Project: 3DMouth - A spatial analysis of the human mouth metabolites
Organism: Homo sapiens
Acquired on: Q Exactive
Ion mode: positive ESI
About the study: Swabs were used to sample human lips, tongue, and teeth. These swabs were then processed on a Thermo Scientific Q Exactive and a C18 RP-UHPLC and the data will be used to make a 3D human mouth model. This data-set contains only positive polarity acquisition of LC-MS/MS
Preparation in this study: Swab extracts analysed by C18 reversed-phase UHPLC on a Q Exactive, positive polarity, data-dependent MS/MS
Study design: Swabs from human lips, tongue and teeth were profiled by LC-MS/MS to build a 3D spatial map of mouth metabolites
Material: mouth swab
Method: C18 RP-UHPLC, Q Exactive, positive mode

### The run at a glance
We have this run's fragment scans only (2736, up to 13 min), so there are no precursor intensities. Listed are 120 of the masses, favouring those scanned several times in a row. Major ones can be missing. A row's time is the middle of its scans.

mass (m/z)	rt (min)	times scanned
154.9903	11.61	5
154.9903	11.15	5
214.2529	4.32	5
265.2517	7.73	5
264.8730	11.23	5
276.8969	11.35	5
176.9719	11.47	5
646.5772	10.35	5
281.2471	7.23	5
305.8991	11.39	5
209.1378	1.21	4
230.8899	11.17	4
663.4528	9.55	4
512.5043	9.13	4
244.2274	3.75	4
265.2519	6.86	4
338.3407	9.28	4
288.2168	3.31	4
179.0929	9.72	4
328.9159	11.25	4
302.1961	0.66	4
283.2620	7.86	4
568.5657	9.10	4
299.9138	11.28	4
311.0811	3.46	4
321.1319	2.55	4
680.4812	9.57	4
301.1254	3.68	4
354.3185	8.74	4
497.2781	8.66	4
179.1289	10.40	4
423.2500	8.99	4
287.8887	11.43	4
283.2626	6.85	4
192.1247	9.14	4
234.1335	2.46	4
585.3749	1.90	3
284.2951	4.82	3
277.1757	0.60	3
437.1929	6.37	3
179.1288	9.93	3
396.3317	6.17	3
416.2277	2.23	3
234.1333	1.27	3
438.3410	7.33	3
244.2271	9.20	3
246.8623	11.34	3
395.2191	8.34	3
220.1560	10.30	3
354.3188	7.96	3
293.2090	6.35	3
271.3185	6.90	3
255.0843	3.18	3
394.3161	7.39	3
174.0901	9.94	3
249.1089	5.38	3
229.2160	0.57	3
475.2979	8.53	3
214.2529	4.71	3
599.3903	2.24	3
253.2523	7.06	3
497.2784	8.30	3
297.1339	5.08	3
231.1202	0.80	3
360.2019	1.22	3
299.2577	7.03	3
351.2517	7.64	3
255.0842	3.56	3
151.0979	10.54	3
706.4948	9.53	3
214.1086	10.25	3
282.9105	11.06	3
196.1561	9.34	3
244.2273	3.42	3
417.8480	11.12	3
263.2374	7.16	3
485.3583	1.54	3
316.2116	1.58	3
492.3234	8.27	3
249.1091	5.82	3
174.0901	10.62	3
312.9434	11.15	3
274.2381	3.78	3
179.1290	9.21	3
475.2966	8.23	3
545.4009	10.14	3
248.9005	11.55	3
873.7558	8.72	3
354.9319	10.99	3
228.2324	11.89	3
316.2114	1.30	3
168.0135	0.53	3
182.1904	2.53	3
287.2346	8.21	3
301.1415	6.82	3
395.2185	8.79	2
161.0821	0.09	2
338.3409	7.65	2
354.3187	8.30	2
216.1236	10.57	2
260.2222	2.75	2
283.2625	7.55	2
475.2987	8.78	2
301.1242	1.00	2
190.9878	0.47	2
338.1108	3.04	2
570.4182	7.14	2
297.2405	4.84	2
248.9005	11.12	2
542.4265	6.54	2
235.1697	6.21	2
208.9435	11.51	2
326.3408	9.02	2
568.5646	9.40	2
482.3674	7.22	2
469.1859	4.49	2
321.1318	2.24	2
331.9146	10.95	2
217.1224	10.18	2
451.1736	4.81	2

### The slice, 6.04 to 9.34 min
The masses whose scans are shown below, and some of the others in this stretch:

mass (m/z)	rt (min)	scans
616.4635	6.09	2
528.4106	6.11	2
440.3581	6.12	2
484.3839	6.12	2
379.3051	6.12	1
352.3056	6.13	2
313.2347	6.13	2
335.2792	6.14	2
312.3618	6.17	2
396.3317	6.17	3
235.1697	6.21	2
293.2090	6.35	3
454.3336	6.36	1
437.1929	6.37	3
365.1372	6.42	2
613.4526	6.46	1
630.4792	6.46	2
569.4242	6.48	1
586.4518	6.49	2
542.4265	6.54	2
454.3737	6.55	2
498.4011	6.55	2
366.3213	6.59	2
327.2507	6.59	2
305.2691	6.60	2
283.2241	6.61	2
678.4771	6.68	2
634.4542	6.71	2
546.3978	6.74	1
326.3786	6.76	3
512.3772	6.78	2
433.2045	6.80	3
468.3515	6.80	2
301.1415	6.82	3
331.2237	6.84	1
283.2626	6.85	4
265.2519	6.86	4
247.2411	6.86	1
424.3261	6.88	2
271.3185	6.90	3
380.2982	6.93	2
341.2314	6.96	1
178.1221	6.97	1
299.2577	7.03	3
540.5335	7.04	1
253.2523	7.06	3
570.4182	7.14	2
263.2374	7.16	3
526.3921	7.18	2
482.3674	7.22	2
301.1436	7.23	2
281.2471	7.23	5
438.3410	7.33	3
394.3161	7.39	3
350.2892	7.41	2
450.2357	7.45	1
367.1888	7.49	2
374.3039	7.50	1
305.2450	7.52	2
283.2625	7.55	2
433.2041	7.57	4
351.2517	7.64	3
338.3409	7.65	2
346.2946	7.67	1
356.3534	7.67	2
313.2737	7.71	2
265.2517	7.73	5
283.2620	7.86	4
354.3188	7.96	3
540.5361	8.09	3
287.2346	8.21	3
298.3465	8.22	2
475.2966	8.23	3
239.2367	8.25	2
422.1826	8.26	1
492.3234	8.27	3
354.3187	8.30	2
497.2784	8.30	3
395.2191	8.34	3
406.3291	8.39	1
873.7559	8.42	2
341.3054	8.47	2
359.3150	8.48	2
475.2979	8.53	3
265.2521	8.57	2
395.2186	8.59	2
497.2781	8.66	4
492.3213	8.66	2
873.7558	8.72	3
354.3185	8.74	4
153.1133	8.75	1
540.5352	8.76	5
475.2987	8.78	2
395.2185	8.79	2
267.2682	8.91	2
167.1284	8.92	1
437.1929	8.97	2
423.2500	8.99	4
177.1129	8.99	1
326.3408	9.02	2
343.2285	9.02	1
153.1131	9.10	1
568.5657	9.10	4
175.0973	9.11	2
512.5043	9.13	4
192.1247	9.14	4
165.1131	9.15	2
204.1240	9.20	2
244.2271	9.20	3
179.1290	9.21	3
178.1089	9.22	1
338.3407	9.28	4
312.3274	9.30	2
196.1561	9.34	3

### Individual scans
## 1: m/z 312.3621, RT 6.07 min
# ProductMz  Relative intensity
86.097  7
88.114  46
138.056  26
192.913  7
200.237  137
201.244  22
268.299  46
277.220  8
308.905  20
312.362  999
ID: Ion formula C21H46N+; adduct and structure open. Likely class: Organonitrogen compounds.
Annotated peaks:
- 312.362 C21H46N+ (precursor)
- 268.299 C18H38N+ (C3H8 lost)
- 200.237 C13H30N+
- 88.114 C5H14N+
- 86.097 C5H12N+

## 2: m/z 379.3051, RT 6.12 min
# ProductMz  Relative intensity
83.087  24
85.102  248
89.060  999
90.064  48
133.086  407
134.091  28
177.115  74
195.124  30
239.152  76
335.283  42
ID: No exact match. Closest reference: Laureth-5, CCCCCCCCCCCCOCCOCCOCCOCCOCCO ([M+H]+ 407.3367), shifted by -28.0313 (-C2H4). Likely C20H42O6, observed as [M+H]+. Reads as C2H4 fewer (chain two carbons shorter). The link is tentative.
Annotated peaks:
- 195.124 C8H19O5+
- 133.086 C6H13O3+
- 89.060 C4H9O2+
- 85.102 C6H13+
- 83.087 C6H11+

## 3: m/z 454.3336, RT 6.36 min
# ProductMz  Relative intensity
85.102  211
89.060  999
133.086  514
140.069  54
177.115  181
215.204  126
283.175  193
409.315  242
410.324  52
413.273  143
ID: Likely formula C22H44O8 ([M+NH4]+, ion C22H48NO8+). Likely class: Carboxylic acids and derivatives.
Possible structures for C22H44O8 [M+NH4]+ (probability):
- 14% CCCCCCCCCOCCOCCOCCOCCOCCOCCOC=O (in silico)
- 86% not listed
Annotated peaks:
- 409.315 C21H45O7+ (CH3NO lost)
- 283.175 C12H27O7+
- 215.204 C13H27O2+
- 133.086 C6H13O3+
- 89.060 C4H9O2+
- 85.102 C6H13+

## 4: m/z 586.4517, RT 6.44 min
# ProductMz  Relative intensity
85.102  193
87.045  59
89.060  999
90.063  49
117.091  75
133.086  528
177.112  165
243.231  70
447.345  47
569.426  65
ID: Likely CCCCCCCCCCCOCCOCCOCCOCCOCCOCCOCCOCCOCCO or a close isomer (C29H60O10, [M+NH4]+). Likely class: Organooxygen compounds.
Annotated peaks:
- 569.426 C29H61O10+ (NH3 lost)
- 243.231 C15H31O2+
- 177.112 C8H17O4+
- 133.086 C6H13O3+
- 117.091 C6H13O2+
- 89.060 C4H9O2+
- 87.045 C4H7O2+
- 85.102 C6H13+

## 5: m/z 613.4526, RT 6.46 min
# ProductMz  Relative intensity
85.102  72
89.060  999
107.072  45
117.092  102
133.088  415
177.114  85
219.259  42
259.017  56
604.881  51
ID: Likely formula C31H64O11 ([M+H]+, ion C31H65O11+).
Possible structures for C31H64O11 [M+H]+ (probability):
- 41% CCCCCCCCCCCOCCOCCOCCOCCOCCOCCOCCOCCOCCOCCO
- 9% CCCCCC(CCCCC)OCCOCCOCCOCCOCCOCCOCCOCCOCCOCCO
- 50% not listed
Annotated peaks:
- 177.114 C8H17O4+
- 133.088 C6H13O3+
- 117.092 C6H13O2+
- 107.072 C4H11O3+
- 89.060 C4H9O2+
- 85.102 C6H13+

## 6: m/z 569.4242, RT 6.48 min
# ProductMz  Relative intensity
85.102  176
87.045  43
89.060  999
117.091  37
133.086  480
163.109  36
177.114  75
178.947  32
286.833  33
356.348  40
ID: Appears at about the same time as scan 4, and together they fit one molecule, C29H60O10, as [M+NH4]+ there and [M+H]+ here. So this ion is probably C29H61O10+.
Annotated peaks:
- 177.114 C8H17O4+
- 133.086 C6H13O3+
- 89.060 C4H9O2+
- 87.045 C4H7O2+
- 85.102 C6H13+

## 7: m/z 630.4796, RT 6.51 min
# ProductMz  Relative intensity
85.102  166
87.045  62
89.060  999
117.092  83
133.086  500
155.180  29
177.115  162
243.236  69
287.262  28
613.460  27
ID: Elutes with scan 5, and the two masses fit one molecule, C31H64O11, as [M+H]+ there and [M+NH4]+ here. [M+NH4]+ of C31H64O11; a weak lead is CCCCCCCCCCCOCCOCCOCCOCCOCCOCCOCCOCCOCCOCCO or something close to it. Likely class: Organooxygen compounds.
Annotated peaks:
- 177.115 C8H17O4+
- 133.086 C6H13O3+
- 117.092 C6H13O2+
- 89.060 C4H9O2+
- 87.045 C4H7O2+
- 85.102 C6H13+

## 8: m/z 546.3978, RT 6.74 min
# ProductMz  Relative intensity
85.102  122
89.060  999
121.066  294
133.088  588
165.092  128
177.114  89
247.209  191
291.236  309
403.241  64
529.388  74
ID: Likely formula C29H52O8 ([M+NH4]+, ion C29H56NO8+). Likely class: Phenol ethers.
Possible structures for C29H52O8 [M+NH4]+ (probability):
- 49% CCCCCCCCCc1ccc(OCCOCCOCCOCCOCCOCCOCCO)cc1
- 7% CCCCCCC(C)(C)c1ccc(OCCOCCOCCOCCOCCOCCOCCO)cc1
- 6% CCCCCCCCCc1ccccc1OCCOCCOCCOCCOCCOCCOCCO
- 38% not listed
Annotated peaks:
- 247.209 C17H27O+
- 165.092 C10H13O2+
- 121.066 C8H9O+
- 85.102 C6H13+

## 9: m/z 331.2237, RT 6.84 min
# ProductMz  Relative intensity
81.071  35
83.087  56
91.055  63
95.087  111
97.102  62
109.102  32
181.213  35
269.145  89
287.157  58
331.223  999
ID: Fragments with one fitting formula: 109.102 C8H13+, 97.102 C7H13+, 95.087 C7H11+, 83.087 C6H11+, 81.071 C6H9+. Formula: undetermined. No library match.

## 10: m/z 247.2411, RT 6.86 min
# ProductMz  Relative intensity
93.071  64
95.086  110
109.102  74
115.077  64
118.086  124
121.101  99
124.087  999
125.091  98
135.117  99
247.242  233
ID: Ion formula C18H31+; adduct and structure open. A better scan would help confirm this. Some main peaks are unassigned, so the spectrum may be mixed.

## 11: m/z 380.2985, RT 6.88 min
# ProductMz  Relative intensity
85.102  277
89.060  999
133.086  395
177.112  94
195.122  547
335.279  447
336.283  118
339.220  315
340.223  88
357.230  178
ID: Likely formula C19H38O6 ([M+NH4]+, ion C19H42NO6+). Likely class: Carboxylic acids and derivatives. A better scan would help confirm this.
Possible structures for C19H38O6 [M+NH4]+ (probability):
- 17% CCCCCCCCCCOCCOCCOCCOCCOC=O (in silico)
- 83% not listed
Annotated peaks:
- 335.279 C18H39O5+ (CH3NO lost)
- 195.122 C8H19O5+
- 177.112 C8H17O4+
- 133.086 C6H13O3+
- 89.060 C4H9O2+
- 85.102 C6H13+

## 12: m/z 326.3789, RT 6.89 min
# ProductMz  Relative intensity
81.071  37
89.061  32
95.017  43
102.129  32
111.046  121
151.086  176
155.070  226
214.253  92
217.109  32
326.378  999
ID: Ion formula C22H48N+; adduct and structure open. A better scan would help confirm this.

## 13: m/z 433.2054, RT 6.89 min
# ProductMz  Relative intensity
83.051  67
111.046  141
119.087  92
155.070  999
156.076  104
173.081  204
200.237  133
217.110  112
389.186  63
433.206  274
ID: Tentatively 1,4,7,14,17,20-hexaoxacyclohexacosane-8,13,21,26-tetrone, O=C1CCCCC(=O)OCCOCCOC(=O)CCCCC(=O)OCCOCCO1 (C20H32O10, [M+H]+). Likely class: Carboxylic acids and derivatives.
Possible structures for C20H32O10 [M+H]+ (probability):
- 65% 1,4,7,14,17,20-hexaoxacyclohexacosane-8,13,21,26-tetrone, O=C1CCCCC(=O)OCCOCCOC(=O)CCCCC(=O)OCCOCCO1
- 35% not listed
Annotated peaks:
- 433.206 C20H33O10+ (precursor)
- 217.110 C10H17O5+
- 173.081 C8H13O4+
- 155.070 C8H11O3+
- 119.087 C9H11+
- 111.046 C6H7O2+
- 83.051 C5H7O+

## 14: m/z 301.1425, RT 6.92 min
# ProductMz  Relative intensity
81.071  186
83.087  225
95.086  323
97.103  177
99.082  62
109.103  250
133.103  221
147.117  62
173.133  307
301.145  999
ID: [M+Na]+ of C16H22O4; a weak lead is Butyl isobutyl phthalate, CCCCOC(=O)c1ccccc1C(=O)OCC(C)C or something close to it. Likely class: Benzene and substituted derivatives. This ion alone may not settle the call.
Annotated peaks:
- 301.145 C16H22NaO4+ (precursor)
- 147.117 C11H15+
- 133.103 C10H13+
- 109.103 C8H13+
- 99.082 C6H11O+
- 97.103 C7H13+
- 95.086 C7H11+
- 83.087 C6H11+
- 81.071 C6H9+

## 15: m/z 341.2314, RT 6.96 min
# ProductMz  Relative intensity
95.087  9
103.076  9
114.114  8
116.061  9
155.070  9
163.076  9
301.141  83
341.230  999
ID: Ion formula C17H34NaO5+; adduct and structure open. This ion alone may not settle the call.

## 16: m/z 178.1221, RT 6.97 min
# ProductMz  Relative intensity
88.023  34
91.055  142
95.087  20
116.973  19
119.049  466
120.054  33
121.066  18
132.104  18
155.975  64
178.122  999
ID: Ion formula C11H16NO+; adduct and structure open. A better scan would help confirm this.
Annotated peaks:
- 178.122 C11H16NO+ (precursor)
- 119.049 C8H7O+ (C3H9N lost)
- 95.087 C7H11+ (C4H5NO lost)
- 91.055 C7H7+ (C4H9NO lost)

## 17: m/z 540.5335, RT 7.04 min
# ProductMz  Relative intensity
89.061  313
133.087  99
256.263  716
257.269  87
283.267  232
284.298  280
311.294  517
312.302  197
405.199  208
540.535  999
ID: Ion formula probably C34H70NO3+.
Annotated peaks:
- 540.535 C34H70NO3+ (precursor)
- 311.294 C20H39O2+
- 284.298 C18H38NO+
- 283.267 C18H35O2+
- 256.263 C16H34NO+

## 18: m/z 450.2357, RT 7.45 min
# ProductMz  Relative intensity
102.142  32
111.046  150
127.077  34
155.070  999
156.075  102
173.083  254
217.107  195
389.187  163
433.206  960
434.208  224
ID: Likely 1,4,7,14,17,20-hexaoxacyclohexacosane-8,13,21,26-tetrone, O=C1CCCCC(=O)OCCOCCOC(=O)CCCCC(=O)OCCOCCO1 (C20H32O10, [M+NH4]+). Likely class: Carboxylic acids and derivatives.
Possible structures for C20H32O10 [M+NH4]+ (probability):
- 73% 1,4,7,14,17,20-hexaoxacyclohexacosane-8,13,21,26-tetrone, O=C1CCCCC(=O)OCCOCCOC(=O)CCCCC(=O)OCCOCCO1
- 27% not listed
Annotated peaks:
- 433.206 C20H33O10+ (NH3 lost)
- 217.107 C10H17O5+
- 173.083 C8H13O4+
- 155.070 C8H11O3+
- 111.046 C6H7O2+

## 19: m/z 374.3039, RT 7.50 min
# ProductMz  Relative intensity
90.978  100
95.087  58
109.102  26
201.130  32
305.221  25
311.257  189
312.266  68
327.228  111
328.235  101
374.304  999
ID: Ion formula C22H41NNaO2+; adduct and structure open. This ion alone may not settle the call.
Annotated peaks:
- 374.304 C22H41NNaO2+ (precursor)
- 312.266 C20H35NNa+ (C2H6O2 lost)
- 109.102 C8H13+
- 95.087 C7H11+
- 90.978 C3NaO2+

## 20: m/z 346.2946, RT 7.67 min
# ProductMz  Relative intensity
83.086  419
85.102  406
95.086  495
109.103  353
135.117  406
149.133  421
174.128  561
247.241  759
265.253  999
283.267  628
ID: Ion formula C19H40NO4+; adduct and structure open. Likely class: Fatty Acyls.
Annotated peaks:
- 265.253 C18H33O+
- 247.241 C18H31+
- 174.128 C12H16N+
- 149.133 C11H17+
- 135.117 C10H15+
- 109.103 C8H13+
- 95.086 C7H11+
- 85.102 C6H13+
- 83.086 C6H11+

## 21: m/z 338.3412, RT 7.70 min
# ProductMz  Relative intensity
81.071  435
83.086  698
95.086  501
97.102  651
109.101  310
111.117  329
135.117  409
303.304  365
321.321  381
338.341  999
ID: Ion formula C22H44NO+; adduct and structure open. Likely class: Fatty Acyls.
Annotated peaks:
- 338.341 C22H44NO+ (precursor)
- 303.304 C22H39+ (H2O + NH3 lost)
- 135.117 C10H15+
- 111.117 C8H15+
- 109.101 C8H13+
- 97.102 C7H13+
- 95.086 C7H11+
- 83.086 C6H11+
- 81.071 C6H9+

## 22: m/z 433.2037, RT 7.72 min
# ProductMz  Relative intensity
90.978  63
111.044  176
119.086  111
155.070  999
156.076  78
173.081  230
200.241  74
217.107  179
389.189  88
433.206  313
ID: Tentatively 1,4,7,14,17,20-hexaoxacyclohexacosane-8,13,21,26-tetrone, O=C1CCCCC(=O)OCCOCCOC(=O)CCCCC(=O)OCCOCCO1 (C20H32O10, [M+H]+). Likely class: Carboxylic acids and derivatives.
Possible structures for C20H32O10 [M+H]+ (probability):
- 64% 1,4,7,14,17,20-hexaoxacyclohexacosane-8,13,21,26-tetrone, O=C1CCCCC(=O)OCCOCCOC(=O)CCCCC(=O)OCCOCCO1
- 36% not listed
Annotated peaks:
- 433.206 C20H33O10+ (precursor)
- 217.107 C10H17O5+
- 173.081 C8H13O4+
- 155.070 C8H11O3+
- 119.086 C9H11+
- 111.044 C6H7O2+

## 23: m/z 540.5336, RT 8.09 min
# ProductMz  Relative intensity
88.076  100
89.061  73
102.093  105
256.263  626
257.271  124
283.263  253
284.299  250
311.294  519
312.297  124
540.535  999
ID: Ion formula C34H70NO3+; adduct and structure open.
Annotated peaks:
- 540.535 C34H70NO3+ (precursor)
- 311.294 C20H39O2+
- 283.263 C18H35O2+
- 256.263 C16H34NO+
- 102.093 C5H12NO+
- 88.076 C4H10NO+

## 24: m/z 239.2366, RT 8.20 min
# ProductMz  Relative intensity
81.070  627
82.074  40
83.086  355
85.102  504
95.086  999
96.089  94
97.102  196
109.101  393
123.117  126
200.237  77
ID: Ion formula C16H31O+; adduct and structure open. Likely class: Fatty Acyls.
Annotated peaks:
- 123.117 C9H15+
- 109.101 C8H13+
- 97.102 C7H13+
- 95.086 C7H11+
- 85.102 C6H13+
- 83.086 C6H11+
- 81.070 C6H9+

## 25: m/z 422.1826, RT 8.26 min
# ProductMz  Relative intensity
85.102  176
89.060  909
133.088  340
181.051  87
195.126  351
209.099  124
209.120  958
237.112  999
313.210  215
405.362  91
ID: Fragments with one fitting formula: 89.060 C4H9O2+, 85.102 C6H13+. Possible markers: 89.060 (polyethylene glycol unit). Ranked ion formulas (unconfirmed): C18H32NO8S+ 0.14. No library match.

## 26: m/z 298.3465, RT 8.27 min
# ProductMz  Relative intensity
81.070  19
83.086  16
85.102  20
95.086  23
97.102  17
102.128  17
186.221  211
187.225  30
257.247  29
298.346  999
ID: Ion formula C20H44N+; adduct and structure open. Likely class: Organonitrogen compounds.
Annotated peaks:
- 298.346 C20H44N+ (precursor)
- 186.221 C12H28N+
- 102.128 C6H16N+
- 97.102 C7H13+
- 85.102 C6H13+
- 83.086 C6H11+

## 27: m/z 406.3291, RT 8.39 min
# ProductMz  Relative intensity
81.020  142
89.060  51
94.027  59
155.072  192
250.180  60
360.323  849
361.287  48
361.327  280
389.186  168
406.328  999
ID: Likely formula C23H45NO3 ([M+Na]+, ion C23H45NNaO3+). This ion alone may not settle the call.
Annotated peaks:
- 406.328 C23H45NNaO3+ (precursor)
- 360.323 C22H43NNaO+ (CH2O2 lost)
- 250.180 C13H25NNaO2+
- 155.072 C8H11O3+

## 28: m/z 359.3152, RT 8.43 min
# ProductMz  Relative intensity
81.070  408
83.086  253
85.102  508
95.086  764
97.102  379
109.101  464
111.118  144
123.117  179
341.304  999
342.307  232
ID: C21H42O4, [M+H]+: MG 18:0 or an isomer (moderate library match).
Annotated peaks:
- 341.304 C21H41O3+ (H2O lost)
- 123.117 C9H15+
- 111.118 C8H15+
- 109.101 C8H13+
- 97.102 C7H13+
- 95.086 C7H11+
- 85.102 C6H13+
- 83.086 C6H11+
- 81.070 C6H9+

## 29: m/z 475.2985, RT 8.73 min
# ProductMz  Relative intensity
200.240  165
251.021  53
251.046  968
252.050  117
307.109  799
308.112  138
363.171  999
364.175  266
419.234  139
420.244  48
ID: Likely formula C28H43O4P ([M+H]+, ion C28H44O4P+). Likely class: Organic phosphoric acids and derivatives.
Annotated peaks:
- 419.234 C24H36O4P+ (C4H8 lost)
- 363.171 C20H28O4P+
- 307.109 C16H20O4P+
- 251.046 C12H12O4P+

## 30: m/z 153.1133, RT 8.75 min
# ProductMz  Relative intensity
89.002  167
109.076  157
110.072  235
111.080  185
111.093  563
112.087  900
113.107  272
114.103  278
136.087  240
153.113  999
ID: Ion formula C7H13N4+; adduct and structure open.
Annotated peaks:
- 153.113 C7H13N4+ (precursor)
- 136.087 C7H10N3+ (NH3 lost)
- 114.103 C5H12N3+ (C2HN lost)
- 113.107 C6H13N2+ (CN2 lost)
- 112.087 C5H10N3+ (C2H3N lost)
- 111.093 C6H11N2+ (CH2N2 lost)
- 110.072 C5H8N3+ (C2H5N lost)
- 109.076 C6H9N2+ (CH4N2 lost)

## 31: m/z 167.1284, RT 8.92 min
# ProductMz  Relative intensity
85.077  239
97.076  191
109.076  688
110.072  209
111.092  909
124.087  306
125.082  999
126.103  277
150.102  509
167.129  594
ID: Ion formula C8H15N4+; adduct and structure open.
Annotated peaks:
- 167.129 C8H15N4+ (precursor)
- 150.102 C8H12N3+ (NH3 lost)
- 126.103 C6H12N3+ (C2H3N lost)
- 125.082 C5H9N4+ (C3H6 lost)
- 124.087 C6H10N3+ (C2H5N lost)
- 111.092 C6H11N2+ (C2H4N2 lost)
- 110.072 C5H8N3+ (C3H7N lost)
- 109.076 C6H9N2+ (C2H6N2 lost)
- 97.076 C5H9N2+ (C3H6N2 lost)
- 85.077 C4H9N2+ (C4H6N2 lost)

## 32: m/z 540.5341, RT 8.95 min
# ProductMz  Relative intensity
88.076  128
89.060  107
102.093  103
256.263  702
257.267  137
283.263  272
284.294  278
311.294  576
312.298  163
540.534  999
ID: Ion formula C34H70NO3+; adduct and structure open.
Annotated peaks:
- 540.534 C34H70NO3+ (precursor)
- 311.294 C20H39O2+
- 284.294 C18H38NO+
- 283.263 C18H35O2+
- 256.263 C16H34NO+
- 102.093 C5H12NO+
- 88.076 C4H10NO+

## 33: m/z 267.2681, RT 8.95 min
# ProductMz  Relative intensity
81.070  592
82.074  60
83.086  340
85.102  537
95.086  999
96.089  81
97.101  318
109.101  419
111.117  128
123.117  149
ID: Ion formula C18H35O+; adduct and structure open. Likely class: Fatty Acyls.
Possible structures for C18H36O2 [M+H-H2O]+ (probability):
- 10% stearic acid, CCCCCCCCCCCCCCCCCC(=O)O
- 90% not listed
Annotated peaks:
- 123.117 C9H15+
- 111.117 C8H15+
- 109.101 C8H13+
- 97.101 C7H13+
- 95.086 C7H11+
- 85.102 C6H13+
- 83.086 C6H11+
- 81.070 C6H9+

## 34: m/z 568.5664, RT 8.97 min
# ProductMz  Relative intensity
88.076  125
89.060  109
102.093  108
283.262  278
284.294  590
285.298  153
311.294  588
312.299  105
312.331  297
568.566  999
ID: Ion formula C36H74NO3+; adduct and structure open. Likely class: Fatty Acyls.
Annotated peaks:
- 568.566 C36H74NO3+ (precursor)
- 311.294 C20H39O2+
- 284.294 C18H38NO+
- 283.262 C18H35O2+

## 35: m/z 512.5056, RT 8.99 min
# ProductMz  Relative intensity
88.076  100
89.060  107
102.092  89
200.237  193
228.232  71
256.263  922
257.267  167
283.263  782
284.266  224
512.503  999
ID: Ion formula C32H66NO3+; adduct and structure open.
Annotated peaks:
- 512.503 C32H66NO3+ (precursor)
- 283.263 C18H35O2+
- 256.263 C16H34NO+
- 228.232 C14H30NO+
- 200.237 C13H30N+
- 102.092 C5H12NO+
- 88.076 C4H10NO+

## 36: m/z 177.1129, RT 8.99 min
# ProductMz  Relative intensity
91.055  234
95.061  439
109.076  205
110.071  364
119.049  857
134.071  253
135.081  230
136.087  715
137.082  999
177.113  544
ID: Ion formula probably C9H13N4+.
Annotated peaks:
- 177.113 C9H13N4+ (precursor)
- 137.082 C6H9N4+ (C3H4 lost)
- 136.087 C7H10N3+ (C2H3N lost)
- 134.071 C7H8N3+ (C2H5N lost)
- 110.071 C5H8N3+ (C4H5N lost)
- 109.076 C6H9N2+ (C3H4N2 lost)
- 95.061 C5H7N2+ (C4H6N2 lost)
- 91.055 C7H7+ (C2H6N4 lost)

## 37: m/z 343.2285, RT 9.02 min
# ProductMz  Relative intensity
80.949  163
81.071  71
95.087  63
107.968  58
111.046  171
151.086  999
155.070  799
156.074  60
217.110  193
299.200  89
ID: Fragments with one fitting formula: 95.087 C7H11+, 81.071 C6H9+. Formula: undetermined. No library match.

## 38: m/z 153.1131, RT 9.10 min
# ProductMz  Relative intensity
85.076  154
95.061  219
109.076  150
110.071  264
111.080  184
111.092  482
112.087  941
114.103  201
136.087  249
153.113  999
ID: Ion formula C7H13N4+; adduct and structure open.
Annotated peaks:
- 153.113 C7H13N4+ (precursor)
- 136.087 C7H10N3+ (NH3 lost)
- 114.103 C5H12N3+ (C2HN lost)
- 112.087 C5H10N3+ (C2H3N lost)
- 111.092 C6H11N2+ (CH2N2 lost)
- 110.071 C5H8N3+ (C2H5N lost)
- 109.076 C6H9N2+ (CH4N2 lost)
- 95.061 C5H7N2+ (C2H6N2 lost)
- 85.076 C4H9N2+ (C3H4N2 lost)

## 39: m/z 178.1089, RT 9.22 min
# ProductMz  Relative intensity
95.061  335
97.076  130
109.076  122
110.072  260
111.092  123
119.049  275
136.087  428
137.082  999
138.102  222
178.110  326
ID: Ion formula C8H12N5+; adduct and structure open.
Annotated peaks:
- 178.110 C8H12N5+ (precursor)
- 138.102 C7H12N3+ (CN2 lost)
- 137.082 C6H9N4+ (C2H3N lost)
- 136.087 C7H10N3+ (CH2N2 lost)
- 111.092 C6H11N2+ (C2HN3 lost)
- 110.072 C5H8N3+ (C3H4N2 lost)
- 109.076 C6H9N2+ (C2H3N3 lost)
- 97.076 C5H9N2+ (C3H3N3 lost)
- 95.061 C5H7N2+ (C3H5N3 lost)

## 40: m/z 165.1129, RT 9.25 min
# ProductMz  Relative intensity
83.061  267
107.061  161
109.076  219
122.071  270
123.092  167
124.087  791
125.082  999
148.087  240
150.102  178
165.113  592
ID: Ion formula C8H13N4+; adduct and structure open.
Annotated peaks:
- 165.113 C8H13N4+ (precursor)
- 148.087 C8H10N3+ (NH3 lost)
- 125.082 C5H9N4+ (C3H4 lost)
- 124.087 C6H10N3+ (C2H3N lost)
- 123.092 C7H11N2+ (CH2N2 lost)
- 122.071 C6H8N3+ (C2H5N lost)
- 109.076 C6H9N2+ (C2H4N2 lost)
- 107.061 C6H7N2+ (C2H6N2 lost)
- 83.061 C4H7N2+ (C4H6N2 lost)

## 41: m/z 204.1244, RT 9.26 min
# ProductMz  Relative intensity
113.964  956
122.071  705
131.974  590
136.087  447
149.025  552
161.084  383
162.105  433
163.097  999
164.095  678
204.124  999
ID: Ion formula C10H14N5+; adduct and structure open. This ion alone may not settle the call.
Annotated peaks:
- 204.124 C10H14N5+ (precursor)
- 164.095 C7H10N5+ (C3H4 lost)
- 163.097 C8H11N4+ (C2H3N lost)
- 162.105 C9H12N3+ (CH2N2 lost)
- 161.084 C8H9N4+ (C2H5N lost)
- 136.087 C7H10N3+ (C3H4N2 lost)
- 122.071 C6H8N3+ (C4H6N2 lost)

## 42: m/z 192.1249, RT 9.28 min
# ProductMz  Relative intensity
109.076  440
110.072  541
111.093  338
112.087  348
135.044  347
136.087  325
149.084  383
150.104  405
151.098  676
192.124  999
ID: Ion formula C9H14N5+; adduct and structure open.
Annotated peaks:
- 192.124 C9H14N5+ (precursor)
- 151.098 C7H11N4+ (C2H3N lost)
- 150.104 C8H12N3+ (CH2N2 lost)
- 149.084 C7H9N4+ (C2H5N lost)
- 136.087 C7H10N3+ (C2H4N2 lost)
- 112.087 C5H10N3+ (C4H4N2 lost)
- 111.093 C6H11N2+ (C3H3N3 lost)
- 110.072 C5H8N3+ (C4H6N2 lost)
- 109.076 C6H9N2+ (C3H5N3 lost)

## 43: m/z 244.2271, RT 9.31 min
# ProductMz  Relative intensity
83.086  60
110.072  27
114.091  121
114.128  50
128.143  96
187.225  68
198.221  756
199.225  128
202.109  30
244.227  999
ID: Likely formula C14H29NO2 ([M+H]+, ion C14H30NO2+). Likely class: Carboxylic acids and derivatives.
Possible structures for C14H29NO2 [M+H]+ (probability):
- 9% CCCCCCCCNC(C(=O)O)C(C)CC
- 3% CCCCCCNC(CCCCCC)C(=O)O (in silico)
- 88% not listed
Annotated peaks:
- 244.227 C14H30NO2+ (precursor)
- 198.221 C13H28N+ (CH2O2 lost)
- 128.143 C8H18N+
- 114.128 C7H16N+
- 114.091 C6H12NO+
- 83.086 C6H11+

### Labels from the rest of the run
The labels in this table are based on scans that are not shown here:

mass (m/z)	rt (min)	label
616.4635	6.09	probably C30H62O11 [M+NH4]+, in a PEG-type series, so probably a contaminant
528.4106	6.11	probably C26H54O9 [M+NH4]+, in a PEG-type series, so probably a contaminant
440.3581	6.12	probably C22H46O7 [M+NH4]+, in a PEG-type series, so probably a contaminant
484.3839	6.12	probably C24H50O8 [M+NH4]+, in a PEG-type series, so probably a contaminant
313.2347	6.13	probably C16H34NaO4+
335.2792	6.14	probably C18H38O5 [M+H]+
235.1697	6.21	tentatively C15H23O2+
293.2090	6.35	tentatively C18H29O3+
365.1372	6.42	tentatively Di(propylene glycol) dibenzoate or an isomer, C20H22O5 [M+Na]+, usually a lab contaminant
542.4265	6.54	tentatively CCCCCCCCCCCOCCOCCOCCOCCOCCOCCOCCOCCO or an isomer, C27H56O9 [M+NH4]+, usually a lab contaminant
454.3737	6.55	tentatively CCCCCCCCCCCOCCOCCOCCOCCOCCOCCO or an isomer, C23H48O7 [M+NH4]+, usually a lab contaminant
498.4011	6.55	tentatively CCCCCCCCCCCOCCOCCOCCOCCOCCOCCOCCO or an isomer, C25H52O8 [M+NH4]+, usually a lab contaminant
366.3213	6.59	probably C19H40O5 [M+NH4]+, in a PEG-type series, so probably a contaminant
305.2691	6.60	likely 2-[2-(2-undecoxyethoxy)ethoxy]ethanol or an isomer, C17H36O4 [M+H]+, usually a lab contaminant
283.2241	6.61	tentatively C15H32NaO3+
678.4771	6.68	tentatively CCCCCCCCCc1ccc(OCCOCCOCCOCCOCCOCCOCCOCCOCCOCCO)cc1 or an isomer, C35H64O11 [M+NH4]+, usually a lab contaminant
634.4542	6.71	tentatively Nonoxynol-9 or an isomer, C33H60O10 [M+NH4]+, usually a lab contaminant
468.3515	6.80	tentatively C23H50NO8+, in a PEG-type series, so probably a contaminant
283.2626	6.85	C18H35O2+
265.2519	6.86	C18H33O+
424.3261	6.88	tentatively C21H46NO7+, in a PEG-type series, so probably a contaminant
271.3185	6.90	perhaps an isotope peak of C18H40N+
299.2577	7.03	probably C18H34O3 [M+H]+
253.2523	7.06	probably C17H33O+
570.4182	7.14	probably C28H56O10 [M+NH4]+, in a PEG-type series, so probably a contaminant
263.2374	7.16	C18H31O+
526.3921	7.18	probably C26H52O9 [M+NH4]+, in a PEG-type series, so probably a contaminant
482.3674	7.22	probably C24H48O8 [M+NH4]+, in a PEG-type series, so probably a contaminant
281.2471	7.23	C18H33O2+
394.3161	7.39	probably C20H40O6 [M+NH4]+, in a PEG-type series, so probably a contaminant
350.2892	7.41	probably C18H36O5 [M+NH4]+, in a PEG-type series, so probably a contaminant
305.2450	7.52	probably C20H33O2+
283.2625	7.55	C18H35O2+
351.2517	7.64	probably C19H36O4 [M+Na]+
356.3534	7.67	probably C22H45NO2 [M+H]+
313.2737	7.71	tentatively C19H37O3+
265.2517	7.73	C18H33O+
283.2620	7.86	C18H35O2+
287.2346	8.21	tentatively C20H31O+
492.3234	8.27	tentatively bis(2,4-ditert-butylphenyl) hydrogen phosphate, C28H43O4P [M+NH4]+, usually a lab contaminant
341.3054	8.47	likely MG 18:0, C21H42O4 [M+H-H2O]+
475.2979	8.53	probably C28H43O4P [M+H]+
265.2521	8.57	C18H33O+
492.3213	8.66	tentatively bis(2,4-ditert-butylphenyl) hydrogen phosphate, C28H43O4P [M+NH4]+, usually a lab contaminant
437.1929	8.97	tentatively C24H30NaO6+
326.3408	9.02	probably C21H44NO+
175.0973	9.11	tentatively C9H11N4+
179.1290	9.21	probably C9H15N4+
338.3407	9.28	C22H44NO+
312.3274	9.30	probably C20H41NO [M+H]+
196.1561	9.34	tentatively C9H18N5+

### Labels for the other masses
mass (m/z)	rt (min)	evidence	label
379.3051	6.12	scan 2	probably C20H42O6 [M+H]+
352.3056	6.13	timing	probably [M+NH4]+ of the molecule that gives 335.2792 (C18H38O5)
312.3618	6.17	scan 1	C21H46N+
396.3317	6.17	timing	probably [M+NH4]+ of the molecule that gives 379.3051 (C20H42O6)
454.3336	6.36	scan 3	probably C22H44O8 [M+NH4]+, in a PEG-type series, so probably a contaminant
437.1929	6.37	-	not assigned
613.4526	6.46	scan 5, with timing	probably [M+H]+ of the molecule that gives 630.4792 (tentatively CCCCCCCCCCCOCCOCCOCCOCCOCCOCCOCCOCCOCCOCCO or an isomer), usually a lab contaminant
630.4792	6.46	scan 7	tentatively CCCCCCCCCCCOCCOCCOCCOCCOCCOCCOCCOCCOCCOCCO or an isomer, C31H64O11 [M+NH4]+, usually a lab contaminant
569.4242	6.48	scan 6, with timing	probably [M+H]+ of the molecule that gives 586.4518 (likely CCCCCCCCCCCOCCOCCOCCOCCOCCOCCOCCOCCOCCO or an isomer), usually a lab contaminant
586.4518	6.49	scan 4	likely CCCCCCCCCCCOCCOCCOCCOCCOCCOCCOCCOCCOCCO or an isomer, C29H60O10 [M+NH4]+, usually a lab contaminant
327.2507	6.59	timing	probably [M+Na]+ of the molecule that gives 305.2691 (likely 2-[2-(2-undecoxyethoxy)ethoxy]ethanol or an isomer), usually a lab contaminant
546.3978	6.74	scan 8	probably C29H52O8 [M+NH4]+, in a PEG-type series, so probably a contaminant
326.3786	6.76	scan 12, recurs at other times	probably C22H48N+ (perhaps background, or a peak's tail)
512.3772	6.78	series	likely a PEG-type polymer or detergent, one of a series 44.026 Da apart in neutral mass
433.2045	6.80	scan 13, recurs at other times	tentatively 1,4,7,14,17,20-hexaoxacyclohexacosane-8,13,21,26-tetrone, C20H32O10 [M+H]+, usually a lab contaminant (perhaps background, or a peak's tail)
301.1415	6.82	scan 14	tentatively Butyl isobutyl phthalate or an isomer, C16H22O4 [M+Na]+, usually a lab contaminant
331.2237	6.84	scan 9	not assigned
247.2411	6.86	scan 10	probably C18H31+ (the spectrum may be mixed)
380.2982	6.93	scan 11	probably C19H38O6 [M+NH4]+, in a PEG-type series, so probably a contaminant
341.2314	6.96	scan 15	probably C17H34NaO5+
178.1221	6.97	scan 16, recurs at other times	probably C11H16NO+ (perhaps background, or a peak's tail)
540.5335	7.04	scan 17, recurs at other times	tentatively C34H70NO3+ (perhaps background, or a peak's tail)
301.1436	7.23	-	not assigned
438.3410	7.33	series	likely a PEG-type polymer or detergent, one of a series 44.026 Da apart in neutral mass
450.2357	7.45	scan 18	likely 1,4,7,14,17,20-hexaoxacyclohexacosane-8,13,21,26-tetrone, C20H32O10 [M+NH4]+, usually a lab contaminant
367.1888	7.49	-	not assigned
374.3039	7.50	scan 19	probably C22H41NNaO2+
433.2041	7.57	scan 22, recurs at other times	tentatively 1,4,7,14,17,20-hexaoxacyclohexacosane-8,13,21,26-tetrone, C20H32O10 [M+H]+, usually a lab contaminant (perhaps background, or a peak's tail)
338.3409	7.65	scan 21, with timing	probably [M+H-H2O]+ of the molecule that gives 356.3534 (C22H45NO2)
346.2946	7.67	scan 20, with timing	probably [M+NH4]+ of the molecule that gives 351.2517 (C19H36O4)
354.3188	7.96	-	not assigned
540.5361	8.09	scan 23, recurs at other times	C34H70NO3+ (perhaps background, or a peak's tail)
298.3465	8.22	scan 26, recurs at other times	C20H44N+ (perhaps background, or a peak's tail)
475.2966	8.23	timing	probably [M+H]+ of the molecule that gives 492.3234 (C28H43O4P), usually a lab contaminant
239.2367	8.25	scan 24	C16H31O+
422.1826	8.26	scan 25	not assigned
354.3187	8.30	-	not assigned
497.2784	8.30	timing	probably [M+Na]+ of the molecule that gives 492.3234 (C28H43O4P), usually a lab contaminant
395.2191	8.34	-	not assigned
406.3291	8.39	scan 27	probably C23H45NO3 [M+Na]+
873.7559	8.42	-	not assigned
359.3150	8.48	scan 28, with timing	probably [M+H]+ of the molecule that gives 341.3054 (likely MG 18:0)
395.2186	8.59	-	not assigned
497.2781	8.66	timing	probably [M+Na]+ of the molecule that gives 492.3213 (C28H43O4P), usually a lab contaminant
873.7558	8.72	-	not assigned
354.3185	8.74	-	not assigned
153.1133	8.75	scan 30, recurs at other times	C7H13N4+ (perhaps background, or a peak's tail)
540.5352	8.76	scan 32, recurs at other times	C34H70NO3+ (perhaps background, or a peak's tail)
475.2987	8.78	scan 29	probably C28H43O4P [M+H]+
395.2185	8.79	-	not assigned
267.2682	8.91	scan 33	C18H35O+
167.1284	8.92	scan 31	C8H15N4+
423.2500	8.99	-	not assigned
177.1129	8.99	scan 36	tentatively C9H13N4+
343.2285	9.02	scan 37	not assigned
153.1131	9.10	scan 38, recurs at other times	C7H13N4+ (perhaps background, or a peak's tail)
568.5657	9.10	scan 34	C36H74NO3+
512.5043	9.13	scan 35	C32H66NO3+
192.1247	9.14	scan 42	C9H14N5+
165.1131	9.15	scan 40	C8H13N4+
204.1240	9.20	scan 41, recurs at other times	probably C10H14N5+ (perhaps background, or a peak's tail)
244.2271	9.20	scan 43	probably C14H29NO2 [M+H]+
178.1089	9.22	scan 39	C8H12N5+

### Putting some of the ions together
- At 6.12 min, 2 masses probably come from one molecule, C20H42O6: 379.3051 [M+H]+ and 396.3317 [M+NH4]+.
- At 6.14 min, 2 masses probably come from one molecule, C18H38O5: 335.2792 [M+H]+ and 352.3056 [M+NH4]+.
- At 6.46 min, 2 masses probably come from one molecule, tentatively CCCCCCCCCCCOCCOCCOCCOCCOCCOCCOCCOCCOCCOCCO or an isomer (C31H64O11), usually a lab contaminant: 630.4792 [M+NH4]+ and 613.4526 [M+H]+.
- At 6.49 min, 2 masses probably come from one molecule, likely CCCCCCCCCCCOCCOCCOCCOCCOCCOCCOCCOCCOCCO or an isomer (C29H60O10), usually a lab contaminant: 586.4518 [M+NH4]+ and 569.4242 [M+H]+.
- At 6.60 min, 2 masses probably come from one molecule, likely 2-[2-(2-undecoxyethoxy)ethoxy]ethanol or an isomer (C17H36O4), usually a lab contaminant: 305.2691 [M+H]+ and 327.2507 [M+Na]+.
- At 7.64 min, 2 masses probably come from one molecule, C19H36O4: 351.2517 [M+Na]+ and 346.2946 [M+NH4]+.
- At 7.67 min, 2 masses probably come from one molecule, C22H45NO2: 356.3534 [M+H]+ and 338.3409 [M+H-H2O]+.
- At 8.27 min, 3 masses probably come from one molecule, tentatively bis(2,4-ditert-butylphenyl) hydrogen phosphate (C28H43O4P), usually a lab contaminant: 492.3234 [M+NH4]+, 475.2966 [M+H]+ and 497.2784 [M+Na]+.
- At 8.47 min, 2 masses probably come from one molecule, likely MG 18:0 (C21H42O4): 341.3054 [M+H-H2O]+ and 359.3150 [M+H]+.
- At 8.66 min, 2 masses probably come from one molecule, tentatively bis(2,4-ditert-butylphenyl) hydrogen phosphate (C28H43O4P), usually a lab contaminant: 492.3213 [M+NH4]+ and 497.2781 [M+Na]+.